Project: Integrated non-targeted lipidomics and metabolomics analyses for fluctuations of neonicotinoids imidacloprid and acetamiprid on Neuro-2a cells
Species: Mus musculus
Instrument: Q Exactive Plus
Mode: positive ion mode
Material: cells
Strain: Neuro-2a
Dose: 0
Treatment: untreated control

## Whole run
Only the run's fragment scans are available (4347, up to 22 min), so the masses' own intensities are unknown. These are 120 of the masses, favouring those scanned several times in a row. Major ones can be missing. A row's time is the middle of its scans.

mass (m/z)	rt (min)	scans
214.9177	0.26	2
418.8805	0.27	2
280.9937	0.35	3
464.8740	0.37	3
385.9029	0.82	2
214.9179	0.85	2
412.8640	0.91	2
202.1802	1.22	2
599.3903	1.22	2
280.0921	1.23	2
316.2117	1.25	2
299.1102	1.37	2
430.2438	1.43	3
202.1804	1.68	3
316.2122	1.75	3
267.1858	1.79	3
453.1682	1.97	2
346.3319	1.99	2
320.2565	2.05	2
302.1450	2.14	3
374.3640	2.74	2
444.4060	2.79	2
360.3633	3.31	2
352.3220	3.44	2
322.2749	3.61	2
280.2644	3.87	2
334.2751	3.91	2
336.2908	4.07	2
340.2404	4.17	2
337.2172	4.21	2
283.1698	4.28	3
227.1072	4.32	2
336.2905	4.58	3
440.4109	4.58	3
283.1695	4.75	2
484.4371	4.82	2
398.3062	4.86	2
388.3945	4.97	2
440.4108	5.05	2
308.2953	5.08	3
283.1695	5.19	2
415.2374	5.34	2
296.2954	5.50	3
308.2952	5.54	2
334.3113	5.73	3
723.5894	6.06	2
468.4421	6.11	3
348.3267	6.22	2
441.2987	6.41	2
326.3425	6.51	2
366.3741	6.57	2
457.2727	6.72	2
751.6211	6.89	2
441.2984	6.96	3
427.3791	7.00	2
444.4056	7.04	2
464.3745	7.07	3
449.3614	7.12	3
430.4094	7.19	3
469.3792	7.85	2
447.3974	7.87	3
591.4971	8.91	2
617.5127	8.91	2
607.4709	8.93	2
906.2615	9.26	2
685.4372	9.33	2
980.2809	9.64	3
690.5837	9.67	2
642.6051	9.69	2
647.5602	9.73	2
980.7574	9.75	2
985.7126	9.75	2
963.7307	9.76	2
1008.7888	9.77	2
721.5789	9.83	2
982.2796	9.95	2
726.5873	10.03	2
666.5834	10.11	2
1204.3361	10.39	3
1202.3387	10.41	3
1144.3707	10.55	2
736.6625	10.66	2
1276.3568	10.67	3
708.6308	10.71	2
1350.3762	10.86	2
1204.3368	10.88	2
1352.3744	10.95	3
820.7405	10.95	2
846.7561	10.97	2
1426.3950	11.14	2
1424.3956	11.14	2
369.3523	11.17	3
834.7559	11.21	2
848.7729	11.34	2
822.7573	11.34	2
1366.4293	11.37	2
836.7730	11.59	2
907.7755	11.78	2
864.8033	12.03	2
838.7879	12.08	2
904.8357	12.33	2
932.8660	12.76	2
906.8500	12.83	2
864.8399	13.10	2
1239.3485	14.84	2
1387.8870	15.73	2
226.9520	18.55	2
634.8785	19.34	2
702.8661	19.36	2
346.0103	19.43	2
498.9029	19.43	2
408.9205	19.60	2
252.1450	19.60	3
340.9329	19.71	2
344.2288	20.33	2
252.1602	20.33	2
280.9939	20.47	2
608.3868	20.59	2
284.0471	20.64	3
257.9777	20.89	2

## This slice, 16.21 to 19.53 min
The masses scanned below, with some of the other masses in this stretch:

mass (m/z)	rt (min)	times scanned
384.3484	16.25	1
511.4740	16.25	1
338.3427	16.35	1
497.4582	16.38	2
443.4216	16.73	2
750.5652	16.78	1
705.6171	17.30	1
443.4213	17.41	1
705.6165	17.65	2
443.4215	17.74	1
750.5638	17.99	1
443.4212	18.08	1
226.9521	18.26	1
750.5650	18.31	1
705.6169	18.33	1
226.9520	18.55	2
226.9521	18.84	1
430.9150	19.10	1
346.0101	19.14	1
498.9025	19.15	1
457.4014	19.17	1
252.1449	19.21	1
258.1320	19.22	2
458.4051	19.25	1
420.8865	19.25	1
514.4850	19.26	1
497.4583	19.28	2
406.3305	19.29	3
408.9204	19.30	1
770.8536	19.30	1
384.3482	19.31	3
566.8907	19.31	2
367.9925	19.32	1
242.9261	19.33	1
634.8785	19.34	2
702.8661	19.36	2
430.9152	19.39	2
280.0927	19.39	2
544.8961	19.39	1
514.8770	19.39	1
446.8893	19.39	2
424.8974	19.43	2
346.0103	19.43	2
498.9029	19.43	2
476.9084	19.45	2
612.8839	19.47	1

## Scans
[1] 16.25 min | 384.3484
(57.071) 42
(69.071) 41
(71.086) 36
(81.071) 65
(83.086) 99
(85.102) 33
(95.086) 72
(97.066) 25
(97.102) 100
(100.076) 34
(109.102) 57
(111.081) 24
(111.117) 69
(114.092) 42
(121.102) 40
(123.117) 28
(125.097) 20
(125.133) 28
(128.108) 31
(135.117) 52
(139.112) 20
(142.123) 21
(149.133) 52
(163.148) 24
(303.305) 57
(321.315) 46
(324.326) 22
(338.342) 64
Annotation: Ion formula C23H46NO3+; adduct and structure open.
Peaks: 338.342 = C22H44NO+; 303.305 = C22H39+; 163.148 = C12H19+; 149.133 = C11H17+; 142.123 = C8H16NO+; 139.112 = C9H15O+; 135.117 = C10H15+; 128.108 = C7H14NO+; 125.133 = C9H17+; 125.097 = C8H13O+; 121.102 = C9H13+; 114.092 = C6H12NO+; 111.117 = C8H15+; 111.081 = C7H11O+; 109.102 = C8H13+; 100.076 = C5H10NO+; 97.102 = C7H13+; 97.066 = C6H9O+; 95.086 = C7H11+; 85.102 = C6H13+; 83.086 = C6H11+; 81.071 = C6H9+; 71.086 = C5H11+; 69.071 = C5H9+; 57.071 = C4H9+

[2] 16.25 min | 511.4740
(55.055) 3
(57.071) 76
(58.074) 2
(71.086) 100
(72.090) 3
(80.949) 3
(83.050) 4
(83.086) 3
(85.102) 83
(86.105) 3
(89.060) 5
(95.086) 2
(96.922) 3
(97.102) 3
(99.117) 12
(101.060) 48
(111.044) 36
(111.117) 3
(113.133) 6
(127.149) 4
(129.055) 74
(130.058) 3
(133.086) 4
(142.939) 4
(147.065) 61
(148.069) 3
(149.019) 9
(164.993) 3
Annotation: Ion formula C32H63O4+; adduct and structure open.
Peaks: 147.065 = C6H11O4+; 129.055 = C6H9O3+; 113.133 = C8H17+; 111.044 = C6H7O2+; 101.060 = C5H9O2+; 99.117 = C7H15+; 85.102 = C6H13+; 83.050 = C5H7O+; 71.086 = C5H11+; 57.071 = C4H9+

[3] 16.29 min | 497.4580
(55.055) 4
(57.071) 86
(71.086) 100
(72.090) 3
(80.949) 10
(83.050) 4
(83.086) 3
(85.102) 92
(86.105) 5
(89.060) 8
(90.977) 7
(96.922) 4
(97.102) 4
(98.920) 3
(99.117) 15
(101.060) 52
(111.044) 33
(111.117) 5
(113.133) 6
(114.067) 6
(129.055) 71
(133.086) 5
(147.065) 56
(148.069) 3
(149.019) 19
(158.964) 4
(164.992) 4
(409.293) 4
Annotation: Formula C31H60O4 ([M+H]+), rings plus double bonds: 2. No structure assigned.
Peaks: 147.065 = C6H11O4+; 129.055 = C6H9O3+; 113.133 = C8H17+; 111.117 = C8H15+; 111.044 = C6H7O2+; 101.060 = C5H9O2+; 99.117 = C7H15+; 97.102 = C7H13+; 85.102 = C6H13+; 71.086 = C5H11+; 57.071 = C4H9+

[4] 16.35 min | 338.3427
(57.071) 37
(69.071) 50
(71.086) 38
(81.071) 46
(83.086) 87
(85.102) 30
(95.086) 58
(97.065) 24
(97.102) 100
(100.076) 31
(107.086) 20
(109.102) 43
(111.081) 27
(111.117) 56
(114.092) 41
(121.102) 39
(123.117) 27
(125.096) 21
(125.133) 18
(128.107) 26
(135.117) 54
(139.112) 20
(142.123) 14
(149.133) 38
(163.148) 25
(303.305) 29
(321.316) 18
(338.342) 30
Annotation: Ion formula C22H44NO+; adduct and structure open.
Peaks: 338.342 = C22H44NO+ (precursor); 321.316 = C22H41O+; 303.305 = C22H39+; 163.148 = C12H19+; 149.133 = C11H17+; 142.123 = C8H16NO+; 139.112 = C9H15O+; 135.117 = C10H15+; 128.107 = C7H14NO+; 125.133 = C9H17+; 125.096 = C8H13O+; 121.102 = C9H13+; 114.092 = C6H12NO+; 111.117 = C8H15+; 111.081 = C7H11O+; 109.102 = C8H13+; 107.086 = C8H11+; 100.076 = C5H10NO+; 97.102 = C7H13+; 97.065 = C6H9O+; 95.086 = C7H11+; 85.102 = C6H13+; 83.086 = C6H11+; 81.071 = C6H9+; 71.086 = C5H11+; 69.071 = C5H9+; 57.071 = C4H9+

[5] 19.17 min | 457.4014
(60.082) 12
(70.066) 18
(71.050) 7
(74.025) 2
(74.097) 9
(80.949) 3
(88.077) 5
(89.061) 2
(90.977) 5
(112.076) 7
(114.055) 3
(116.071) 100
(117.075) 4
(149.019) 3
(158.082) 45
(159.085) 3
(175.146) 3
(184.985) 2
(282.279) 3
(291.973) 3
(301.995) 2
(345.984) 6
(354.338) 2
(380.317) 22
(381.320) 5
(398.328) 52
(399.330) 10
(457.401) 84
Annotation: Formula candidates: C26H53N2O4+, score 0.50. If right, neutral C26H52N2O4, [M+H]+. Assuming C26H53N2O4+: assigned product ions: 398.328 C23H44NO4+, 380.317 C23H42NO3+, 158.082 C7H12NO3+, 116.071 C5H10NO2+, 112.076 C6H10NO+, 88.077 C4H10NO+, 74.097 C4H12N+, 71.050 C4H7O+, 70.066 C4H8N+, 60.082 C3H10N+. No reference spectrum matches.

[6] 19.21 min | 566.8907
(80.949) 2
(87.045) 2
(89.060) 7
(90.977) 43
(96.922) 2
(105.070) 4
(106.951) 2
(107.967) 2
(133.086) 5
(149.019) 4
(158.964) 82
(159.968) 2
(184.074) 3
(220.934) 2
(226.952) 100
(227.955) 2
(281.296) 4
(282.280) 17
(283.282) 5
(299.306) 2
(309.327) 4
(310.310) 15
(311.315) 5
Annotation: Likely salt cluster ion.

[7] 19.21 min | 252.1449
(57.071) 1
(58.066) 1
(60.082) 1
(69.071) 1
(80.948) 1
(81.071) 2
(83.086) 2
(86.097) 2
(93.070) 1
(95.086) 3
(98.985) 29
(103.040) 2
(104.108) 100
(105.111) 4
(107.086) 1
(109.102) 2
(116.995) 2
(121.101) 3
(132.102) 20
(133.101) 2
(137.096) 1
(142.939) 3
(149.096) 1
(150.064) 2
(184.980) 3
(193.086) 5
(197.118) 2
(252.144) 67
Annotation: Likely formula C10H22NO6 ([M]+, ion C10H22NO6+). This scan alone may not settle the call.
Structure candidates for C10H22NO6 [M]+, most likely first: C[N+](C)(C)CCOC(=O)C(O)C(O)C(O)CO (in silico) 14%; something else 86%
Peaks: 252.144 = C10H22NO6+ (precursor); 132.102 = C6H14NO2+; 104.108 = C5H14NO+

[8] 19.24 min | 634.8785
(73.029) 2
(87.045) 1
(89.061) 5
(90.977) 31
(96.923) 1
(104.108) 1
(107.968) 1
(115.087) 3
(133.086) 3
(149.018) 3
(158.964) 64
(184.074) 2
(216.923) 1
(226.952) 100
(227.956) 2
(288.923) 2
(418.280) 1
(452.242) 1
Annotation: Likely salt cluster ion.

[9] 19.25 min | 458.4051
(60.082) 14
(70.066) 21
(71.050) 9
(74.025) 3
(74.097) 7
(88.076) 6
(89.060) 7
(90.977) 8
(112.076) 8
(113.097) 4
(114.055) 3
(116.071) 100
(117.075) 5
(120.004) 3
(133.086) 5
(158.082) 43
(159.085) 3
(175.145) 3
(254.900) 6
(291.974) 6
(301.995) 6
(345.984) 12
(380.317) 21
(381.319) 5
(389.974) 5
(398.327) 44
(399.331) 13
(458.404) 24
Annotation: Small ions: 116.071 C5H10NO2+, 112.076 C6H10NO+, 89.060 C4H9O2+, 88.076 C4H10NO+, 74.097 C4H12N+, 71.050 C4H7O+, 70.066 C4H8N+, 60.082 C3H10N+. Formula: undetermined. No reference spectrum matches.

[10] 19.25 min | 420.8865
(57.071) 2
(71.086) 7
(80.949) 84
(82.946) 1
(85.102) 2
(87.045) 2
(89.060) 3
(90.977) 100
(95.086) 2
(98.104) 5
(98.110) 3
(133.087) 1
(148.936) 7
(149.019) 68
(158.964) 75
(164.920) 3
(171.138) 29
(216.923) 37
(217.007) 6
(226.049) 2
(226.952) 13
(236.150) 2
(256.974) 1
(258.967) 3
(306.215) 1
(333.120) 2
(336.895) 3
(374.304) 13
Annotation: Likely salt cluster ion: C5H5O10ClNa7+.

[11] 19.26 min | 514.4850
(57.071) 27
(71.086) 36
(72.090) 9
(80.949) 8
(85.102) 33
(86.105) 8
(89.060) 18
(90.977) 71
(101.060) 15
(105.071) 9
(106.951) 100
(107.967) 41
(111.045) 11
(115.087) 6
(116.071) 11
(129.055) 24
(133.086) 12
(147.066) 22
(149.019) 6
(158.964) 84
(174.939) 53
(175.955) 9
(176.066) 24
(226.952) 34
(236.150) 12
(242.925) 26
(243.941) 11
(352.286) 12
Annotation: Small ions: 129.055 C6H9O3+, 116.071 C5H10NO2+, 115.087 C5H11N2O+, 111.045 C6H7O2+, 105.071 C8H9+, 101.060 C5H9O2+, 89.060 C4H9O2+, 85.102 C6H13+, 71.086 C5H11+, 57.071 C4H9+. Formula: undetermined. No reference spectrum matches.

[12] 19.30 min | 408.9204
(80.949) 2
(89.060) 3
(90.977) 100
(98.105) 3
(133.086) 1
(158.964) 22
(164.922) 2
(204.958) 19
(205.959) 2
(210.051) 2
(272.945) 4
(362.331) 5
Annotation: Likely inorganic or metal-containing ion.

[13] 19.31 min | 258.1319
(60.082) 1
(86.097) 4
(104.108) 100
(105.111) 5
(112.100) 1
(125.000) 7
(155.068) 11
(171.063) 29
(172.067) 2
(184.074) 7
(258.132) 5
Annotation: Small ions: 104.108 C5H14NO+. Formula candidates: C10H21NNaO5+, score 0.09. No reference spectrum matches.

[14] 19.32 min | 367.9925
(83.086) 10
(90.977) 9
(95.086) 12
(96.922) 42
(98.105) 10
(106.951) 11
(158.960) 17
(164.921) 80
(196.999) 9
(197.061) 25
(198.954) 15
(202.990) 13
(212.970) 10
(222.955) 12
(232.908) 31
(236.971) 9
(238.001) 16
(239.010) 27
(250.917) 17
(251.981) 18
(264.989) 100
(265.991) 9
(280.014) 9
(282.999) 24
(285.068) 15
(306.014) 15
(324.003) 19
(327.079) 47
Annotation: Mass differences fit CO2 to 324.003. Small ions: 95.086 C7H11+, 83.086 C6H11+. Formula: undetermined. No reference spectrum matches.

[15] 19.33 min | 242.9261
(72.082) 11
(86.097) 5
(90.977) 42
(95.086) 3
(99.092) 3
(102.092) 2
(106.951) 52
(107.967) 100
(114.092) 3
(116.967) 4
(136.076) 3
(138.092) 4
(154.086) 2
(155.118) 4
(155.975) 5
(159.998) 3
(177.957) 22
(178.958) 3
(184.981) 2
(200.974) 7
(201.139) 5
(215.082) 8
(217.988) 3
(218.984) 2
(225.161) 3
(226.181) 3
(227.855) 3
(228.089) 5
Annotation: Formula: undetermined. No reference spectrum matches.

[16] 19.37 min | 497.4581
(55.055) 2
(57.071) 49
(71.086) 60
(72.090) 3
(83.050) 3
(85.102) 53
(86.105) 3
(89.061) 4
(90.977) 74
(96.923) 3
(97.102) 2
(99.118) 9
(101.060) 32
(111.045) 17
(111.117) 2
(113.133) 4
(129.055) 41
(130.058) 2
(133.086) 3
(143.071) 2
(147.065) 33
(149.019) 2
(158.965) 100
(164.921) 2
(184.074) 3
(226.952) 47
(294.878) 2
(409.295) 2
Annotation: Small ions: 129.055 C6H9O3+, 111.045 C6H7O2+, 101.060 C5H9O2+, 99.118 C7H15+, 85.102 C6H13+, 71.086 C5H11+, 57.071 C4H9+. Formula: undetermined. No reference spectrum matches.

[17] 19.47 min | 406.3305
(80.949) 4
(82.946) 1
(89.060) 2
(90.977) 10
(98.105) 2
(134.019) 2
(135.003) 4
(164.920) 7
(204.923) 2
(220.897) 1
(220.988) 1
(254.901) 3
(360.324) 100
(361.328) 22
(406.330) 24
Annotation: Ion formula probably C23H45NNaO3+. This scan alone may not settle the call.
Structure candidates for C23H45NO3 [M+Na]+, most likely first: Serinolamide A, CCCCCCCCCCCCCC=CCCC(=O)N(C)C(CO)COC 19%; something else 81%
Peaks: 406.330 = C23H45NNaO3+ (precursor); 360.324 = C22H43NNaO+

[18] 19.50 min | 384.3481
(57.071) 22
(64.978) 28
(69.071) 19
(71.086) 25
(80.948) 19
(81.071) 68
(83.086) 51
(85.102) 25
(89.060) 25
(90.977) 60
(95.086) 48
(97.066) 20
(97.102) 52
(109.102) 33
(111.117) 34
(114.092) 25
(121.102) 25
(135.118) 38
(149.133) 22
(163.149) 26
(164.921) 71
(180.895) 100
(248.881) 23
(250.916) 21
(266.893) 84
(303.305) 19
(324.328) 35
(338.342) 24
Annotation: Ion formula C23H46NO3+; adduct and structure open. This scan alone may not settle the call.
Peaks: 338.342 = C22H44NO+; 324.328 = C21H42NO+; 303.305 = C22H39+; 163.149 = C12H19+; 149.133 = C11H17+; 135.118 = C10H15+; 121.102 = C9H13+; 114.092 = C6H12NO+; 111.117 = C8H15+; 109.102 = C8H13+; 97.102 = C7H13+; 97.066 = C6H9O+; 95.086 = C7H11+; 85.102 = C6H13+; 83.086 = C6H11+; 81.071 = C6H9+; 71.086 = C5H11+; 69.071 = C5H9+; 57.071 = C4H9+

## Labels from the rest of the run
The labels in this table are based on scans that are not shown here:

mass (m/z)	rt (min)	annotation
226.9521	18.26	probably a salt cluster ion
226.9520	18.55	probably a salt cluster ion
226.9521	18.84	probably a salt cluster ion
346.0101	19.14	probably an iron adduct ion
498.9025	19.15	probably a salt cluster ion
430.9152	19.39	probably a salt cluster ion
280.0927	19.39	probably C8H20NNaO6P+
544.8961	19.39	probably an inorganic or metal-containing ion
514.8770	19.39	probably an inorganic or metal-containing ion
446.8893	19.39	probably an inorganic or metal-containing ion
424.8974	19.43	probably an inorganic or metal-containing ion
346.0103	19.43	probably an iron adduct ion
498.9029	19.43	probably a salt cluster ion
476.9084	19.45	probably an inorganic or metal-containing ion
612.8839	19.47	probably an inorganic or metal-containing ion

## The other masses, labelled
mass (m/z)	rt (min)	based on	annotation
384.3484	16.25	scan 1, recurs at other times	C23H46NO3+ (perhaps background, or a peak's tail)
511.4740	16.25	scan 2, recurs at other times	C32H63O4+ (perhaps background, or a peak's tail)
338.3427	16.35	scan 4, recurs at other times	C22H44NO+ (perhaps background, or a peak's tail)
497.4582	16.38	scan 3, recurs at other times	probably C31H60O4 [M+H]+ (perhaps background, or a peak's tail)
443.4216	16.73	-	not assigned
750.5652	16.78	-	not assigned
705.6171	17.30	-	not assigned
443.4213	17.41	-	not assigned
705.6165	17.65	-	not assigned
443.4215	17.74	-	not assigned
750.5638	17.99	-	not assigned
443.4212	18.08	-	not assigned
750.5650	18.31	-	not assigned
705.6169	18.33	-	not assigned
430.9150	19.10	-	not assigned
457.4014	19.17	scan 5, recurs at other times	not assigned (perhaps background, or a peak's tail)
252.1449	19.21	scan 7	probably C10H22NO6 [M]+
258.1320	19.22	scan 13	not assigned
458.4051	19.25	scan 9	not assigned
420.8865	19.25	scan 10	probably a salt cluster ion
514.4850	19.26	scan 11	not assigned
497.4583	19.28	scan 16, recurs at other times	not assigned (perhaps background, or a peak's tail)
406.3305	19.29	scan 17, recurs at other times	tentatively C23H45NNaO3+ (perhaps background, or a peak's tail)
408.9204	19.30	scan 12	probably an inorganic or metal-containing ion
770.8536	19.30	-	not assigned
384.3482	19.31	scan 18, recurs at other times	probably C23H46NO3+ (perhaps background, or a peak's tail)
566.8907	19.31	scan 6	probably a salt cluster ion
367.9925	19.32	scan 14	not assigned
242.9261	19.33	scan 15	not assigned
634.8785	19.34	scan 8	probably a salt cluster ion
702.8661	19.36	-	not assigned